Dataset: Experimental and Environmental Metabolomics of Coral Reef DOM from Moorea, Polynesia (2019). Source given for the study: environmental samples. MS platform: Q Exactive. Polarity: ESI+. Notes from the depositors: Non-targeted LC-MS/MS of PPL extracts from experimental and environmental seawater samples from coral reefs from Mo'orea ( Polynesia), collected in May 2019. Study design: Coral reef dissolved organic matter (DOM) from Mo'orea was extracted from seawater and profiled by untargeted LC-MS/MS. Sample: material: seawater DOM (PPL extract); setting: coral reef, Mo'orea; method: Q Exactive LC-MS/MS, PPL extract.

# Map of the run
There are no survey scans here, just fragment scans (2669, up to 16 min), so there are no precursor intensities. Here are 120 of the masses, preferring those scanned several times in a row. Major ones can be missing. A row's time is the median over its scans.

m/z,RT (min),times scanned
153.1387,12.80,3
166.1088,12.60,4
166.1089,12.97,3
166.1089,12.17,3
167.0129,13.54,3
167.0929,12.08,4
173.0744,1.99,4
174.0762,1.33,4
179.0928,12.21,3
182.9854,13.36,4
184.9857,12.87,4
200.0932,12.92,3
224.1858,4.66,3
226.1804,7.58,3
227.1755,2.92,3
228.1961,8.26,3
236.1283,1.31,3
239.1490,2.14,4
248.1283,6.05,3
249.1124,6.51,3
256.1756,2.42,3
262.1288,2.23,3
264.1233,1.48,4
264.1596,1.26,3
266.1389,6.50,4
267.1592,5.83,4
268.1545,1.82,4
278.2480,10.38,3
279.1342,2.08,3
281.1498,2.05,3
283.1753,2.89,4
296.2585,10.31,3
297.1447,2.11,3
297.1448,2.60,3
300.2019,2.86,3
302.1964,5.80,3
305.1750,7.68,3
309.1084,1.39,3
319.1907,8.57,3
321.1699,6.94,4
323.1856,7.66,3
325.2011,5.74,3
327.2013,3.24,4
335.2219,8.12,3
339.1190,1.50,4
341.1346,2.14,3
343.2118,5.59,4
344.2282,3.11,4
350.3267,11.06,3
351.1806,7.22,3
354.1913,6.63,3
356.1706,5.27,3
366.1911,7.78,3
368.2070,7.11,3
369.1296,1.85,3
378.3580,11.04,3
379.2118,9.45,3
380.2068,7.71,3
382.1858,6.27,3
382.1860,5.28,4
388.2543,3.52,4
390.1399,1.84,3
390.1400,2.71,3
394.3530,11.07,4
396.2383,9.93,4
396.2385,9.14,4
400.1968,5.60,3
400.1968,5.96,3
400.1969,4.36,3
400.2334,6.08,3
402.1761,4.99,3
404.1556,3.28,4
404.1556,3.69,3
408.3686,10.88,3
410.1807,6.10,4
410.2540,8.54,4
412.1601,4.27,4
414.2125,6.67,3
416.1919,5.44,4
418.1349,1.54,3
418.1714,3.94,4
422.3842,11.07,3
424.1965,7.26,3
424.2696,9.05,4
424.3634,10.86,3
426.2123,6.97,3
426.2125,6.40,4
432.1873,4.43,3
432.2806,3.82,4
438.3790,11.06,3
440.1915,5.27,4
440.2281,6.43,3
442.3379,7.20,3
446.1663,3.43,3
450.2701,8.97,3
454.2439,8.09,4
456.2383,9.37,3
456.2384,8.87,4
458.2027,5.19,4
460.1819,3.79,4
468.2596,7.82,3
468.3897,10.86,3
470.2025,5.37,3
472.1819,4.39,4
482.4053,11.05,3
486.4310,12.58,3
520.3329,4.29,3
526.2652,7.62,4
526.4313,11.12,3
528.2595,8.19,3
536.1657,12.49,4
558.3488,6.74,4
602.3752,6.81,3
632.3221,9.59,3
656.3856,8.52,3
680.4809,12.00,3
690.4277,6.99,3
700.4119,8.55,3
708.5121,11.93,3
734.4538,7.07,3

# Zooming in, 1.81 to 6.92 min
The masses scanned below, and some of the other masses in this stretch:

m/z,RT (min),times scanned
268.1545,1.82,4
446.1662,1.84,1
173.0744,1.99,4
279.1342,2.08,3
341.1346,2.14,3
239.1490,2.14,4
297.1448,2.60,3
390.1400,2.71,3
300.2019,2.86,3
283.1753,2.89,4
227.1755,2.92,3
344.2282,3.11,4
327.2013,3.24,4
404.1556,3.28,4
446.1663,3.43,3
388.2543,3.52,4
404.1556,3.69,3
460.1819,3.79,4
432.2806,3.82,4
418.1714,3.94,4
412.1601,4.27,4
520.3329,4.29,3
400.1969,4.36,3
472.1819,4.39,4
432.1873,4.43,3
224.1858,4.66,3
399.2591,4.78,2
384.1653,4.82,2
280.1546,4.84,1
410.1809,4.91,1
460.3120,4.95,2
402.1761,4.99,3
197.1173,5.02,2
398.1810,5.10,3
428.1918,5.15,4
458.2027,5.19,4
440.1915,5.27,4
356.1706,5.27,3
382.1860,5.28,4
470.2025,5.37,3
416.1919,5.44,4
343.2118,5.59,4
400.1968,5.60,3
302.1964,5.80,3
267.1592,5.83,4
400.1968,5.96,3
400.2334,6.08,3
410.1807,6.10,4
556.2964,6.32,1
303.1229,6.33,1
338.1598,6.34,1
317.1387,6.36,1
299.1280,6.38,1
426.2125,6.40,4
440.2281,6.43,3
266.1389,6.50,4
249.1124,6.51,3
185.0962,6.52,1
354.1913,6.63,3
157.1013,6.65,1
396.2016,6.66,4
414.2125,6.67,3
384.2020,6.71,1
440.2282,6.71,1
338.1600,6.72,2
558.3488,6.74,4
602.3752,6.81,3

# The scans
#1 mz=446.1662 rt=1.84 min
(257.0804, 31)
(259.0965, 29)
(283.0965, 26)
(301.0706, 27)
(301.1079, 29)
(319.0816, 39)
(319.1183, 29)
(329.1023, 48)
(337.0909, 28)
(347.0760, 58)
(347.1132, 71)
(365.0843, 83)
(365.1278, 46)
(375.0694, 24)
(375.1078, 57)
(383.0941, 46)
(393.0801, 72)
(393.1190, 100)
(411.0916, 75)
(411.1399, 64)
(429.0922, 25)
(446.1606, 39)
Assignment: Likely formula C19H24O11 ([M+NH4]+, ion C19H28NO11+).
Annotated peaks:
283.0965 C17H15O4+
301.0706 C16H13O6+
301.1079 C17H17O5+
319.0816 C16H15O7+
319.1183 C17H19O6+
329.1023 C18H17O6+
347.0760 C17H15O8+
347.1132 C18H19O7+
375.1078 C19H19O8+
393.1190 C19H21O9+ loss of 2 H2O + NH3

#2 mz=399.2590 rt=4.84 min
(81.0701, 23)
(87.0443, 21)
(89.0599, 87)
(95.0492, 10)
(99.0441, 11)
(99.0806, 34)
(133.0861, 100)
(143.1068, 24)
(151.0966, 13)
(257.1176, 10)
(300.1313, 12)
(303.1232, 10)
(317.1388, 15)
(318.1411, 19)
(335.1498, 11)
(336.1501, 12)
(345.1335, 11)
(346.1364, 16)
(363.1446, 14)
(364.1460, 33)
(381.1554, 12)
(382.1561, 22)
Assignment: Likely formula C18H38O9 ([M+H]+, ion C18H39O9+).
Annotated peaks:
81.0701 C6H9+
87.0443 C4H7O2+
89.0599 C4H9O2+
95.0492 C6H7O+
99.0441 C5H7O2+
99.0806 C6H11O+
133.0861 C6H13O3+
143.1068 C8H15O2+
151.0966 C6H15O4+

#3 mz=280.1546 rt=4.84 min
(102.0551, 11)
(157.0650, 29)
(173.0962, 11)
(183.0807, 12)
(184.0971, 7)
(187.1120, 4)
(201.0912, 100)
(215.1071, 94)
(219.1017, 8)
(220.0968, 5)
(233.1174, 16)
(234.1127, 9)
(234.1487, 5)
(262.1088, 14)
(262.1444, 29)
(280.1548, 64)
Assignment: Composition C15H22NO4+; not identified further.
Annotated peaks:
102.0551 C4H8NO2+
173.0962 C12H13O+
183.0807 C13H11O+
184.0971 C9H14NO3+ loss of C6H8O
187.1120 C13H15O+ loss of C2H7NO3
201.0912 C13H13O2+
215.1071 C14H15O2+
219.1017 C13H15O3+ loss of C2H7NO
220.0968 C12H14NO3+ loss of C3H8O
233.1174 C14H17O3+ loss of CH5NO
234.1127 C13H16NO3+ loss of C2H6O
234.1487 C14H20NO2+ loss of CH2O2
262.1444 C15H20NO3+ loss of H2O
280.1548 precursor

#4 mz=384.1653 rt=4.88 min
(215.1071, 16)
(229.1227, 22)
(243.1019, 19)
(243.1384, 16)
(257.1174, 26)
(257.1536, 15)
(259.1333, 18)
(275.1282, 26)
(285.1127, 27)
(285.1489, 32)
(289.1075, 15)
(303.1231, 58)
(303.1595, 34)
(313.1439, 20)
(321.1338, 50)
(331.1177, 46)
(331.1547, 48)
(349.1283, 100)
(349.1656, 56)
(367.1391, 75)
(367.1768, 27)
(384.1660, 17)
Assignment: Likely formula C18H22O8 ([M+NH4]+, ion C18H26NO8+).
Annotated peaks:
215.1071 C14H15O2+
229.1227 C15H17O2+
243.1019 C15H15O3+
243.1384 C16H19O2+
257.1174 C16H17O3+
257.1536 C17H21O2+
259.1333 C16H19O3+
275.1282 C16H19O4+
285.1127 C17H17O4+
289.1075 C16H17O5+
303.1231 C17H19O5+
321.1338 C17H21O6+ loss of CH5NO2
331.1177 C18H19O6+ loss of 2 H2O + NH3
349.1283 C18H21O7+ loss of H2O + NH3
367.1391 C18H23O8+ loss of NH3
384.1660 precursor

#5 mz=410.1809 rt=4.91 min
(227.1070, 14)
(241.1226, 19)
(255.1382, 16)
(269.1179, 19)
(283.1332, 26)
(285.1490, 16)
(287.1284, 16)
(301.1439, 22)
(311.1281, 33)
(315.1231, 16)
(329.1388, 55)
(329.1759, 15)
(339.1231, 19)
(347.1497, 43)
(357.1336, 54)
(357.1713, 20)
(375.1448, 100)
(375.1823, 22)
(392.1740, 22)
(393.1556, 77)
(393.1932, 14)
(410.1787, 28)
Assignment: Likely formula C20H24O8 ([M+NH4]+, ion C20H28NO8+).
Annotated peaks:
227.1070 C15H15O2+
241.1226 C16H17O2+
255.1382 C17H19O2+
269.1179 C17H17O3+
283.1332 C18H19O3+
285.1490 C18H21O3+
287.1284 C17H19O4+
301.1439 C18H21O4+
311.1281 C19H19O4+
315.1231 C18H19O5+
329.1388 C19H21O5+
339.1231 C20H19O5+
347.1497 C19H23O6+ loss of CH5NO2
357.1336 C20H21O6+ loss of 2 H2O + NH3
375.1448 C20H23O7+ loss of H2O + NH3
393.1556 C20H25O8+ loss of NH3
410.1787 precursor

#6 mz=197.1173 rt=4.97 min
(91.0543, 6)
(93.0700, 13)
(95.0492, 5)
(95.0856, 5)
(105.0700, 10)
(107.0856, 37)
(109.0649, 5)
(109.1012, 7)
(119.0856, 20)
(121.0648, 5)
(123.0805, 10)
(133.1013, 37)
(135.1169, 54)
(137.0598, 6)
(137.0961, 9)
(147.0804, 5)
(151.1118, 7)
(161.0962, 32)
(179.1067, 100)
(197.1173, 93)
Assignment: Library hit: Loliolide; C11H16O3; [M+H]+; C1(=O)C=C2C(C)(C)CC(O)CC2(C)O1. (Organoheterocyclic compounds > Benzofurans).
Annotated peaks:
91.0543 C7H7+
93.0700 C7H9+
95.0492 C6H7O+
95.0856 C7H11+
105.0700 C8H9+ loss of C3H8O3
107.0856 C8H11+ loss of C3H6O3
109.0649 C7H9O+ loss of C4H8O2
109.1012 C8H13+ loss of C3H4O3
119.0856 C9H11+ loss of C2H6O3
121.0648 C8H9O+ loss of C3H8O2
123.0805 C8H11O+ loss of C3H6O2
133.1013 C10H13+ loss of CH2O2 + H2O
135.1169 C10H15+ loss of CH2O3
137.0598 C8H9O2+ loss of C3H8O
137.0961 C9H13O+ loss of C2H4O2
151.1118 C10H15O+ loss of CH2O2
161.0962 C11H13O+ loss of 2 H2O
179.1067 C11H15O2+ loss of H2O
197.1173 precursor

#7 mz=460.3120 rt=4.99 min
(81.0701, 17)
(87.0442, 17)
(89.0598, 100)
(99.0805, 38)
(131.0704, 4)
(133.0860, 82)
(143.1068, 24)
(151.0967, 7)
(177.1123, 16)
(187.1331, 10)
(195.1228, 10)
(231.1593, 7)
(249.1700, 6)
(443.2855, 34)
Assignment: Likely formula C20H42O10 ([M+NH4]+, ion C20H46NO10+). Likely class: Organooxygen compounds.
Annotated peaks:
81.0701 C6H9+
87.0442 C4H7O2+
89.0598 C4H9O2+
99.0805 C6H11O+
131.0704 C6H11O3+
133.0860 C6H13O3+
143.1068 C8H15O2+
151.0967 C6H15O4+
177.1123 C8H17O4+
187.1331 C10H19O3+
195.1228 C8H19O5+
231.1593 C12H23O4+
249.1700 C12H25O5+
443.2855 C20H43O10+ loss of NH3

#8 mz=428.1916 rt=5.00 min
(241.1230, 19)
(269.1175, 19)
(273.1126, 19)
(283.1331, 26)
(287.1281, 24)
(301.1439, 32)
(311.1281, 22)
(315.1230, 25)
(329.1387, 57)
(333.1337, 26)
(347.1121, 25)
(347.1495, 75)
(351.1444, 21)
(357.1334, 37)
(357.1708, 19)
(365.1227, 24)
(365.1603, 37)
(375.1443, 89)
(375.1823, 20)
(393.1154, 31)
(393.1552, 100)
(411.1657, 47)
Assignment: Likely formula C20H26O9 ([M+NH4]+, ion C20H30NO9+).
Annotated peaks:
269.1175 C17H17O3+
283.1331 C18H19O3+
287.1281 C17H19O4+
301.1439 C18H21O4+
311.1281 C19H19O4+
315.1230 C18H19O5+
329.1387 C19H21O5+
333.1337 C18H21O6+
347.1121 C18H19O7+
347.1495 C19H23O6+
351.1444 C18H23O7+ loss of C2H7NO2
357.1334 C20H21O6+
365.1227 C18H21O8+
365.1603 C19H25O7+ loss of CH5NO2
375.1443 C20H23O7+ loss of 2 H2O + NH3
393.1552 C20H25O8+ loss of H2O + NH3
411.1657 C20H27O9+ loss of NH3

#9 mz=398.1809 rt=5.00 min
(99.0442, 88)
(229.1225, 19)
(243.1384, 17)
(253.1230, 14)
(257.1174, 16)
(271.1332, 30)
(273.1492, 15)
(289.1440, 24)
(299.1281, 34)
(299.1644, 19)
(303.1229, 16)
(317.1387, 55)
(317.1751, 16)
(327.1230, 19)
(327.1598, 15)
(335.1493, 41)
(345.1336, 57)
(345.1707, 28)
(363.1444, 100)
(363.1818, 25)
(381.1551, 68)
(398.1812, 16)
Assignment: Likely formula C19H24O8 ([M+NH4]+, ion C19H28NO8+).
Annotated peaks:
99.0442 C5H7O2+
229.1225 C15H17O2+
243.1384 C16H19O2+
253.1230 C17H17O2+
257.1174 C16H17O3+
271.1332 C17H19O3+
273.1492 C17H21O3+
289.1440 C17H21O4+
299.1281 C18H19O4+
303.1229 C17H19O5+
317.1387 C18H21O5+
327.1230 C19H19O5+
335.1493 C18H23O6+ loss of CH5NO2
345.1336 C19H21O6+ loss of 2 H2O + NH3
363.1444 C19H23O7+ loss of H2O + NH3
381.1551 C19H25O8+ loss of NH3
398.1812 precursor

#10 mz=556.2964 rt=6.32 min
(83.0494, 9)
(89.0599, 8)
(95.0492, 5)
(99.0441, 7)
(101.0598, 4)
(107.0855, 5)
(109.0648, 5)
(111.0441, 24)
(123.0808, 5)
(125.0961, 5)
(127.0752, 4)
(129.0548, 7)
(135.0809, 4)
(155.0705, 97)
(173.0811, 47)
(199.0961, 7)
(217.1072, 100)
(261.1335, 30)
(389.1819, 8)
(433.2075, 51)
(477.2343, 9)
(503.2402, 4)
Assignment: Likely formula C24H42O13 ([M+NH4]+, ion C24H46NO13+). Likely class: Carboxylic acids and derivatives.
Annotated peaks:
83.0494 C5H7O+
89.0599 C4H9O2+
95.0492 C6H7O+
99.0441 C5H7O2+
101.0598 C5H9O2+
107.0855 C8H11+
109.0648 C7H9O+
111.0441 C6H7O2+
123.0808 C8H11O+
125.0961 C8H13O+
127.0752 C7H11O2+
129.0548 C6H9O3+
135.0809 C9H11O+
155.0705 C8H11O3+
173.0811 C8H13O4+
199.0961 C10H15O4+
217.1072 C10H17O5+
261.1335 C12H21O6+
477.2343 C22H37O11+

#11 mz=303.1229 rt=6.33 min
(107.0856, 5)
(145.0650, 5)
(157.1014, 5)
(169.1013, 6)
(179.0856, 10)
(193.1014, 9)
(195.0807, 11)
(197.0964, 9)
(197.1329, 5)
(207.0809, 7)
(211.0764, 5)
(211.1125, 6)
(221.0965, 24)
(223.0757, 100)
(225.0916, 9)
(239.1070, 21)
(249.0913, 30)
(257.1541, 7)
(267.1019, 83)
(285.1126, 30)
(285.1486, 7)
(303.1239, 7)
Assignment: Composition C17H19O5+; not identified further.
Annotated peaks:
107.0856 C8H11+
145.0650 C10H9O+
157.1014 C12H13+
169.1013 C13H13+
179.0856 C14H11+
193.1014 C15H13+
195.0807 C14H11O+
197.0964 C14H13O+
197.1329 C15H17+
207.0809 C15H11O+
211.0764 C14H11O2+ loss of C3H8O3
211.1125 C15H15O+ loss of C2H4O4
221.0965 C16H13O+
223.0757 C15H11O2+
225.0916 C15H13O2+ loss of C2H6O3
239.1070 C16H15O2+ loss of CH2O2 + H2O
249.0913 C17H13O2+ loss of 3 H2O
267.1019 C17H15O3+ loss of 2 H2O
285.1126 C17H17O4+ loss of H2O
303.1239 precursor

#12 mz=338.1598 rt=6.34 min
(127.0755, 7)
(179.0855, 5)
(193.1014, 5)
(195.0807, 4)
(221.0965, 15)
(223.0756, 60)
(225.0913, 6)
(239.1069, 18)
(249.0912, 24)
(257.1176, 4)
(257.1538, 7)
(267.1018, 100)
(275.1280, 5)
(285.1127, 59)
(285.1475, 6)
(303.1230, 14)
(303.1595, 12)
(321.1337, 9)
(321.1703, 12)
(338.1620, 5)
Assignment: Likely formula C17H20O6 ([M+NH4]+, ion C17H24NO6+).
Annotated peaks:
127.0755 C7H11O2+
179.0855 C14H11+
193.1014 C15H13+
195.0807 C14H11O+
221.0965 C16H13O+
223.0756 C15H11O2+
225.0913 C15H13O2+
239.1069 C16H15O2+
249.0912 C17H13O2+
257.1176 C16H17O3+
267.1018 C17H15O3+
275.1280 C16H19O4+ loss of CH5NO2
285.1127 C17H17O4+ loss of 2 H2O + NH3
303.1230 C17H19O5+ loss of H2O + NH3
321.1337 C17H21O6+ loss of NH3
338.1620 precursor

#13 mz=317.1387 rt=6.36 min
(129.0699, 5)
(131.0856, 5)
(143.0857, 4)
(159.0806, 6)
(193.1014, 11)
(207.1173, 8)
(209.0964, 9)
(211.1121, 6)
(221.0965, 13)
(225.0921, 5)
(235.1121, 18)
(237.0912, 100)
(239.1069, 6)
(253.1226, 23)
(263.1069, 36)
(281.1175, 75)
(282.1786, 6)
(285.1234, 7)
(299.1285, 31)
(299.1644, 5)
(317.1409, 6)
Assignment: Composition C18H21O5+; not identified further.
Annotated peaks:
129.0699 C10H9+
131.0856 C10H11+
143.0857 C11H11+
159.0806 C11H11O+
193.1014 C15H13+
207.1173 C16H15+
209.0964 C15H13O+
211.1121 C15H15O+
221.0965 C16H13O+
225.0921 C15H13O2+ loss of C3H8O3
235.1121 C17H15O+
237.0912 C16H13O2+
239.1069 C16H15O2+ loss of C2H6O3
253.1226 C17H17O2+ loss of CH2O2 + H2O
263.1069 C18H15O2+ loss of 3 H2O
281.1175 C18H17O3+ loss of 2 H2O
299.1285 C18H19O4+ loss of H2O
317.1409 precursor

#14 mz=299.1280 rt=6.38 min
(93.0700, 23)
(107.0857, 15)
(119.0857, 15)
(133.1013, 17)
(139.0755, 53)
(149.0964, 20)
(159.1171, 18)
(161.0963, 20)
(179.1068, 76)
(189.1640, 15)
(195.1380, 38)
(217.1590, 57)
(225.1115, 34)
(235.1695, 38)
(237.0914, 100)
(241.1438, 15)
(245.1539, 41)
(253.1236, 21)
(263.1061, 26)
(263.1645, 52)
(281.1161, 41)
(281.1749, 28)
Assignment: Composition C18H19O4+; not identified further.
Annotated peaks:
93.0700 C7H9+
107.0857 C8H11+
119.0857 C9H11+
133.1013 C10H13+
139.0755 C8H11O2+
149.0964 C10H13O+
159.1171 C12H15+
161.0963 C11H13O+
179.1068 C11H15O2+
237.0914 C16H13O2+ loss of C2H6O2
263.1061 C18H15O2+ loss of 2 H2O

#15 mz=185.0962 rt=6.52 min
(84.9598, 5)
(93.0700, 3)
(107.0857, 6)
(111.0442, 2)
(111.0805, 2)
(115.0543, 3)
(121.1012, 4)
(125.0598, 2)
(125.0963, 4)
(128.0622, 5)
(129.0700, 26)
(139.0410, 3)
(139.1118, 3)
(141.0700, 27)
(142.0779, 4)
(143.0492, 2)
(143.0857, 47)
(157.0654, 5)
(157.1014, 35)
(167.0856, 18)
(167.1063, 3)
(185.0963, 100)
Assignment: Composition C13H13O+; not identified further.
Annotated peaks:
93.0700 C7H9+ loss of C6H4O
115.0543 C9H7+ loss of C4H6O
128.0622 C10H8+•
129.0700 C10H9+ loss of C3H4O
141.0700 C11H9+ loss of C2H4O
143.0492 C10H7O+ loss of C3H6
143.0857 C11H11+ loss of C2H2O
157.0654 C11H9O+ loss of C2H4
157.1014 C12H13+ loss of CO
167.0856 C13H11+ loss of H2O
185.0963 precursor

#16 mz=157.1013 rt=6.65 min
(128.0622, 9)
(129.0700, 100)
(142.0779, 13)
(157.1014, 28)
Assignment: Composition C12H13+; not identified further.
Annotated peaks:
129.0700 C10H9+ loss of C2H4
142.0779 C11H10+•
157.1014 precursor

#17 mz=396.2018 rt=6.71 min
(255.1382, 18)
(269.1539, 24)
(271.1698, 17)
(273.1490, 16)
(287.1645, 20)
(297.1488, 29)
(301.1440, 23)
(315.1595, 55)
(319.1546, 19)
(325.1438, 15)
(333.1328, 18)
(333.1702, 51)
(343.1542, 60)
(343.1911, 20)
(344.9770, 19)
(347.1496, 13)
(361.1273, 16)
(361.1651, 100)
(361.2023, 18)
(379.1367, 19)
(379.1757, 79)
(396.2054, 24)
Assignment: Likely formula C20H26O7 ([M+NH4]+, ion C20H30NO7+).
Annotated peaks:
255.1382 C17H19O2+
269.1539 C18H21O2+
271.1698 C18H23O2+
273.1490 C17H21O3+
287.1645 C18H23O3+
297.1488 C19H21O3+
301.1440 C18H21O4+
315.1595 C19H23O4+
319.1546 C18H23O5+ loss of C2H7NO2
325.1438 C20H21O4+
333.1328 C18H21O6+
333.1702 C19H25O5+ loss of CH5NO2
343.1542 C20H23O5+ loss of 2 H2O + NH3
347.1496 C19H23O6+
361.1651 C20H25O6+ loss of H2O + NH3
379.1757 C20H27O7+ loss of NH3
396.2054 precursor

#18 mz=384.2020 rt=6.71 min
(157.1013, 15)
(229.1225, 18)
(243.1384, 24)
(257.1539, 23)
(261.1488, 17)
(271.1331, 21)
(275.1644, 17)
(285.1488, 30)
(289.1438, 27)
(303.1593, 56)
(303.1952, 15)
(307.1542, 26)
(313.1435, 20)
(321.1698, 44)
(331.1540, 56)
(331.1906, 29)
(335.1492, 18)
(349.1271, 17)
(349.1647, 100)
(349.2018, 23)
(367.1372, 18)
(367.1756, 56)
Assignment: Likely formula C19H26O7 ([M+NH4]+, ion C19H30NO7+).
Annotated peaks:
157.1013 C12H13+
243.1384 C16H19O2+
257.1539 C17H21O2+
261.1488 C16H21O3+
271.1331 C17H19O3+
275.1644 C17H23O3+
285.1488 C18H21O3+
289.1438 C17H21O4+
303.1593 C18H23O4+
307.1542 C17H23O5+ loss of C2H7NO2
313.1435 C19H21O4+
321.1698 C18H25O5+ loss of CH5NO2
331.1540 C19H23O5+ loss of 2 H2O + NH3
335.1492 C18H23O6+
349.1647 C19H25O6+ loss of H2O + NH3
367.1756 C19H27O7+ loss of NH3

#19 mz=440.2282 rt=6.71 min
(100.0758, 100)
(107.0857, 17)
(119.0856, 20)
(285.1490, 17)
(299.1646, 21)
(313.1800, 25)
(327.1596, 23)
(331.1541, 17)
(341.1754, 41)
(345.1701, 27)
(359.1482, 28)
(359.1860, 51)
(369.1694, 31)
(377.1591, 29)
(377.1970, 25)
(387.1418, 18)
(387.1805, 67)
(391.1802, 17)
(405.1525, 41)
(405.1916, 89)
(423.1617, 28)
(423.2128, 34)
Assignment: Composition C22H34NO8+; not identified further.
Annotated peaks:
107.0857 C8H11+
119.0856 C9H11+
299.1646 C19H23O3+
313.1800 C20H25O3+
327.1596 C20H23O4+
331.1541 C19H23O5+
341.1754 C21H25O4+
345.1701 C20H25O5+
359.1860 C21H27O5+
369.1694 C22H25O5+
377.1591 C20H25O7+
377.1970 C21H29O6+ loss of CH5NO2
387.1805 C22H27O6+ loss of 2 H2O + NH3
405.1916 C22H29O7+ loss of H2O + NH3

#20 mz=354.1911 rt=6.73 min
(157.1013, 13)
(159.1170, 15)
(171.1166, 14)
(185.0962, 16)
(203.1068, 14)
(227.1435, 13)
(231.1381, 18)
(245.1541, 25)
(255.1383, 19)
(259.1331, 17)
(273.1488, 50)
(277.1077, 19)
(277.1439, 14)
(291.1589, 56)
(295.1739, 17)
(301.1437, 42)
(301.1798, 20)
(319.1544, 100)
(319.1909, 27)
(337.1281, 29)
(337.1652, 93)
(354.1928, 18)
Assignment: Likely formula C18H24O6 ([M+NH4]+, ion C18H28NO6+).
Annotated peaks:
157.1013 C12H13+
159.1170 C12H15+
171.1166 C13H15+
185.0962 C13H13O+
203.1068 C13H15O2+
227.1435 C16H19O+
231.1381 C15H19O2+
245.1541 C16H21O2+
255.1383 C17H19O2+
259.1331 C16H19O3+
273.1488 C17H21O3+
277.1077 C15H17O5+
277.1439 C16H21O4+ loss of C2H7NO2
291.1589 C17H23O4+ loss of CH5NO2
301.1437 C18H21O4+ loss of 2 H2O + NH3
319.1544 C18H23O5+ loss of H2O + NH3
337.1652 C18H25O6+ loss of NH3
354.1928 precursor

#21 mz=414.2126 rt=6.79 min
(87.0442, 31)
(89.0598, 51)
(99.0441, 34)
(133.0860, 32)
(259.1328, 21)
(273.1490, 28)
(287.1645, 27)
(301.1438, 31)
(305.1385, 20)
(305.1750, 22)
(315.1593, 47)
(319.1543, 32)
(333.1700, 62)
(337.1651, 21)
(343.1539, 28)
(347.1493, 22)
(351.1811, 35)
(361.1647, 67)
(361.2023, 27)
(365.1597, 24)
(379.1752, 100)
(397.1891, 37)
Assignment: Likely formula C20H28O8 ([M+NH4]+, ion C20H32NO8+).
Annotated peaks:
87.0442 C4H7O2+
89.0598 C4H9O2+
99.0441 C5H7O2+
133.0860 C6H13O3+
273.1490 C17H21O3+
287.1645 C18H23O3+
301.1438 C18H21O4+
305.1385 C17H21O5+
305.1750 C18H25O4+
315.1593 C19H23O4+
319.1543 C18H23O5+
333.1700 C19H25O5+
337.1651 C18H25O6+ loss of C2H7NO2
343.1539 C20H23O5+
347.1493 C19H23O6+
351.1811 C19H27O6+ loss of CH5NO2
361.1647 C20H25O6+ loss of 2 H2O + NH3
365.1597 C19H25O7+
379.1752 C20H27O7+ loss of H2O + NH3

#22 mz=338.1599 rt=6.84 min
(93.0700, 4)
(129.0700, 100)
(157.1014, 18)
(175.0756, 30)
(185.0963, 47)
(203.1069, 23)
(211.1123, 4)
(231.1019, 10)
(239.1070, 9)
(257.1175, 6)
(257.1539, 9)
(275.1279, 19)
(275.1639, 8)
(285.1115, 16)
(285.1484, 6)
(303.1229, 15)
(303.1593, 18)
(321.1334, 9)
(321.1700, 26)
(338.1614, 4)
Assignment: Likely formula C17H20O6 ([M+NH4]+, ion C17H24NO6+).
Annotated peaks:
93.0700 C7H9+
129.0700 C10H9+
157.1014 C12H13+
175.0756 C11H11O2+
185.0963 C13H13O+
203.1069 C13H15O2+
211.1123 C15H15O+
231.1019 C14H15O3+
239.1070 C16H15O2+
257.1175 C16H17O3+
275.1279 C16H19O4+ loss of CH5NO2
285.1115 C17H17O4+ loss of 2 H2O + NH3
303.1229 C17H19O5+ loss of H2O + NH3
321.1334 C17H21O6+ loss of NH3
338.1614 precursor

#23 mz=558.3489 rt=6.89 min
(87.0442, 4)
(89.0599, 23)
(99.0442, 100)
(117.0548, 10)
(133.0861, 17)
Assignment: Likely formula C25H48O12 ([M+NH4]+, ion C25H52NO12+). Likely class: Carboxylic acids and derivatives.
Annotated peaks:
87.0442 C4H7O2+
89.0599 C4H9O2+
99.0442 C5H7O2+
117.0548 C5H9O3+
133.0861 C6H13O3+

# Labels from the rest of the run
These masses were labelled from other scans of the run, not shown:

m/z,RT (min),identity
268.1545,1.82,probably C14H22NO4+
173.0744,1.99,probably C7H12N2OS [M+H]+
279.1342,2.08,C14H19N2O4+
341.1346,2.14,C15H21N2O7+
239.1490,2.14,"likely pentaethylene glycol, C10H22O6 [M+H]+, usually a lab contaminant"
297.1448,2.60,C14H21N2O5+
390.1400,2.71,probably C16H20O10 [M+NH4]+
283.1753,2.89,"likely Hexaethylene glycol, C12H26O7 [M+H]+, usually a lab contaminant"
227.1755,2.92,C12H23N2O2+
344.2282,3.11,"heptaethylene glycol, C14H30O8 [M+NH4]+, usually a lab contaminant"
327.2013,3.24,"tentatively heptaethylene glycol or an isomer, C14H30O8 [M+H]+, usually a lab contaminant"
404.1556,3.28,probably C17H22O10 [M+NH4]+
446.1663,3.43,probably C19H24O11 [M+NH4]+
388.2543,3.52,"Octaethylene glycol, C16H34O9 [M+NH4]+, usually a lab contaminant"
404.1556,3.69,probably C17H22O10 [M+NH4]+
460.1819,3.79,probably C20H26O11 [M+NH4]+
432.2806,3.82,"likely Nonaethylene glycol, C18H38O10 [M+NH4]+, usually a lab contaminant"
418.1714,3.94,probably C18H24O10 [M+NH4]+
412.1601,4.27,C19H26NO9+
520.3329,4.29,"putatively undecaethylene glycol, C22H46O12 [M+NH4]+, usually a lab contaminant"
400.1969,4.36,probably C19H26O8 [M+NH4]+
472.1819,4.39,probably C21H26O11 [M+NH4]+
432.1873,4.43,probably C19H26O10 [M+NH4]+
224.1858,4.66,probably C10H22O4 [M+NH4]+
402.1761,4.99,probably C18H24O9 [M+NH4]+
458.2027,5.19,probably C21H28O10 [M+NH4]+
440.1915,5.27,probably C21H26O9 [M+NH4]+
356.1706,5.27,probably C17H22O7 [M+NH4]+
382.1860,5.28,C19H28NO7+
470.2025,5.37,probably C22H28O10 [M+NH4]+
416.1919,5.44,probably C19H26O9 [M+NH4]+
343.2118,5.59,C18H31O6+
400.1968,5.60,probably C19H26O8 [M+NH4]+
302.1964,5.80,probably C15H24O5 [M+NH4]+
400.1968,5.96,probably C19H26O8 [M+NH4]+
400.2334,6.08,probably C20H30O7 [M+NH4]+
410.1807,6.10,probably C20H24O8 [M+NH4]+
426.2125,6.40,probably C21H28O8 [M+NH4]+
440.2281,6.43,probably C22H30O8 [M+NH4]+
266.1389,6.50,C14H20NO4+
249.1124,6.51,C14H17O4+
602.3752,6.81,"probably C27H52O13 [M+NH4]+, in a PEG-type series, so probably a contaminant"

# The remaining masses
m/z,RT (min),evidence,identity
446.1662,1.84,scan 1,probably C19H24O11 [M+NH4]+
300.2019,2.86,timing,"probably [M+NH4]+ of the molecule that gives 283.1753 (likely Hexaethylene glycol), usually a lab contaminant"
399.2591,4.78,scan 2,probably C18H38O9 [M+H]+
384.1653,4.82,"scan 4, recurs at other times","probably C18H22O8 [M+NH4]+ (perhaps background, or a peak's tail)"
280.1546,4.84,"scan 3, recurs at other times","C15H22NO4+ (perhaps background, or a peak's tail)"
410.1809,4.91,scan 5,probably C20H24O8 [M+NH4]+
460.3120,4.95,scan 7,"probably C20H42O10 [M+NH4]+, in a PEG-type series, so probably a contaminant"
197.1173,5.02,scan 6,"putatively Loliolide, C11H16O3 [M+H]+"
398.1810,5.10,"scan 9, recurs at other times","probably C19H24O8 [M+NH4]+ (perhaps background, or a peak's tail)"
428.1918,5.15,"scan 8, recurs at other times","probably C20H26O9 [M+NH4]+ (perhaps background, or a peak's tail)"
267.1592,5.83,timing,probably [M+H-H2O]+ of the molecule that gives 302.1964 (C15H24O5)
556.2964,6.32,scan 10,probably C24H42O13 [M+NH4]+
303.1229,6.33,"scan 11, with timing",probably [M+H-H2O]+ of the molecule that gives 338.1598 (C17H20O6)
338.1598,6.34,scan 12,probably C17H20O6 [M+NH4]+
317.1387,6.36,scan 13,C18H21O5+
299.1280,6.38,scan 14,C18H19O4+
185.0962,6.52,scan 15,C13H13O+
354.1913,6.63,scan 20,probably C18H24O6 [M+NH4]+
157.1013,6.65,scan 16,C12H13+
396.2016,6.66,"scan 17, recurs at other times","probably C20H26O7 [M+NH4]+ (perhaps background, or a peak's tail)"
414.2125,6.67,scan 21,probably C20H28O8 [M+NH4]+
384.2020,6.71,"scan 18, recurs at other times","probably C19H26O7 [M+NH4]+ (perhaps background, or a peak's tail)"
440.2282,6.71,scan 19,C22H34NO8+
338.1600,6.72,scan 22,probably C17H20O6 [M+NH4]+
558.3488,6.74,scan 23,"probably C25H48O12 [M+NH4]+, in a PEG-type series, so probably a contaminant"

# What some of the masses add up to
- At 2.89 min, 2 masses probably come from one molecule, likely Hexaethylene glycol (C12H26O7), usually a lab contaminant: 283.1753 [M+H]+ and 300.2019 [M+NH4]+.
- At 5.80 min, 2 masses probably come from one molecule, C15H24O5: 302.1964 [M+NH4]+ and 267.1592 [M+H-H2O]+.
- At 6.34 min, 2 masses probably come from one molecule, C17H20O6: 338.1598 [M+NH4]+ and 303.1229 [M+H-H2O]+.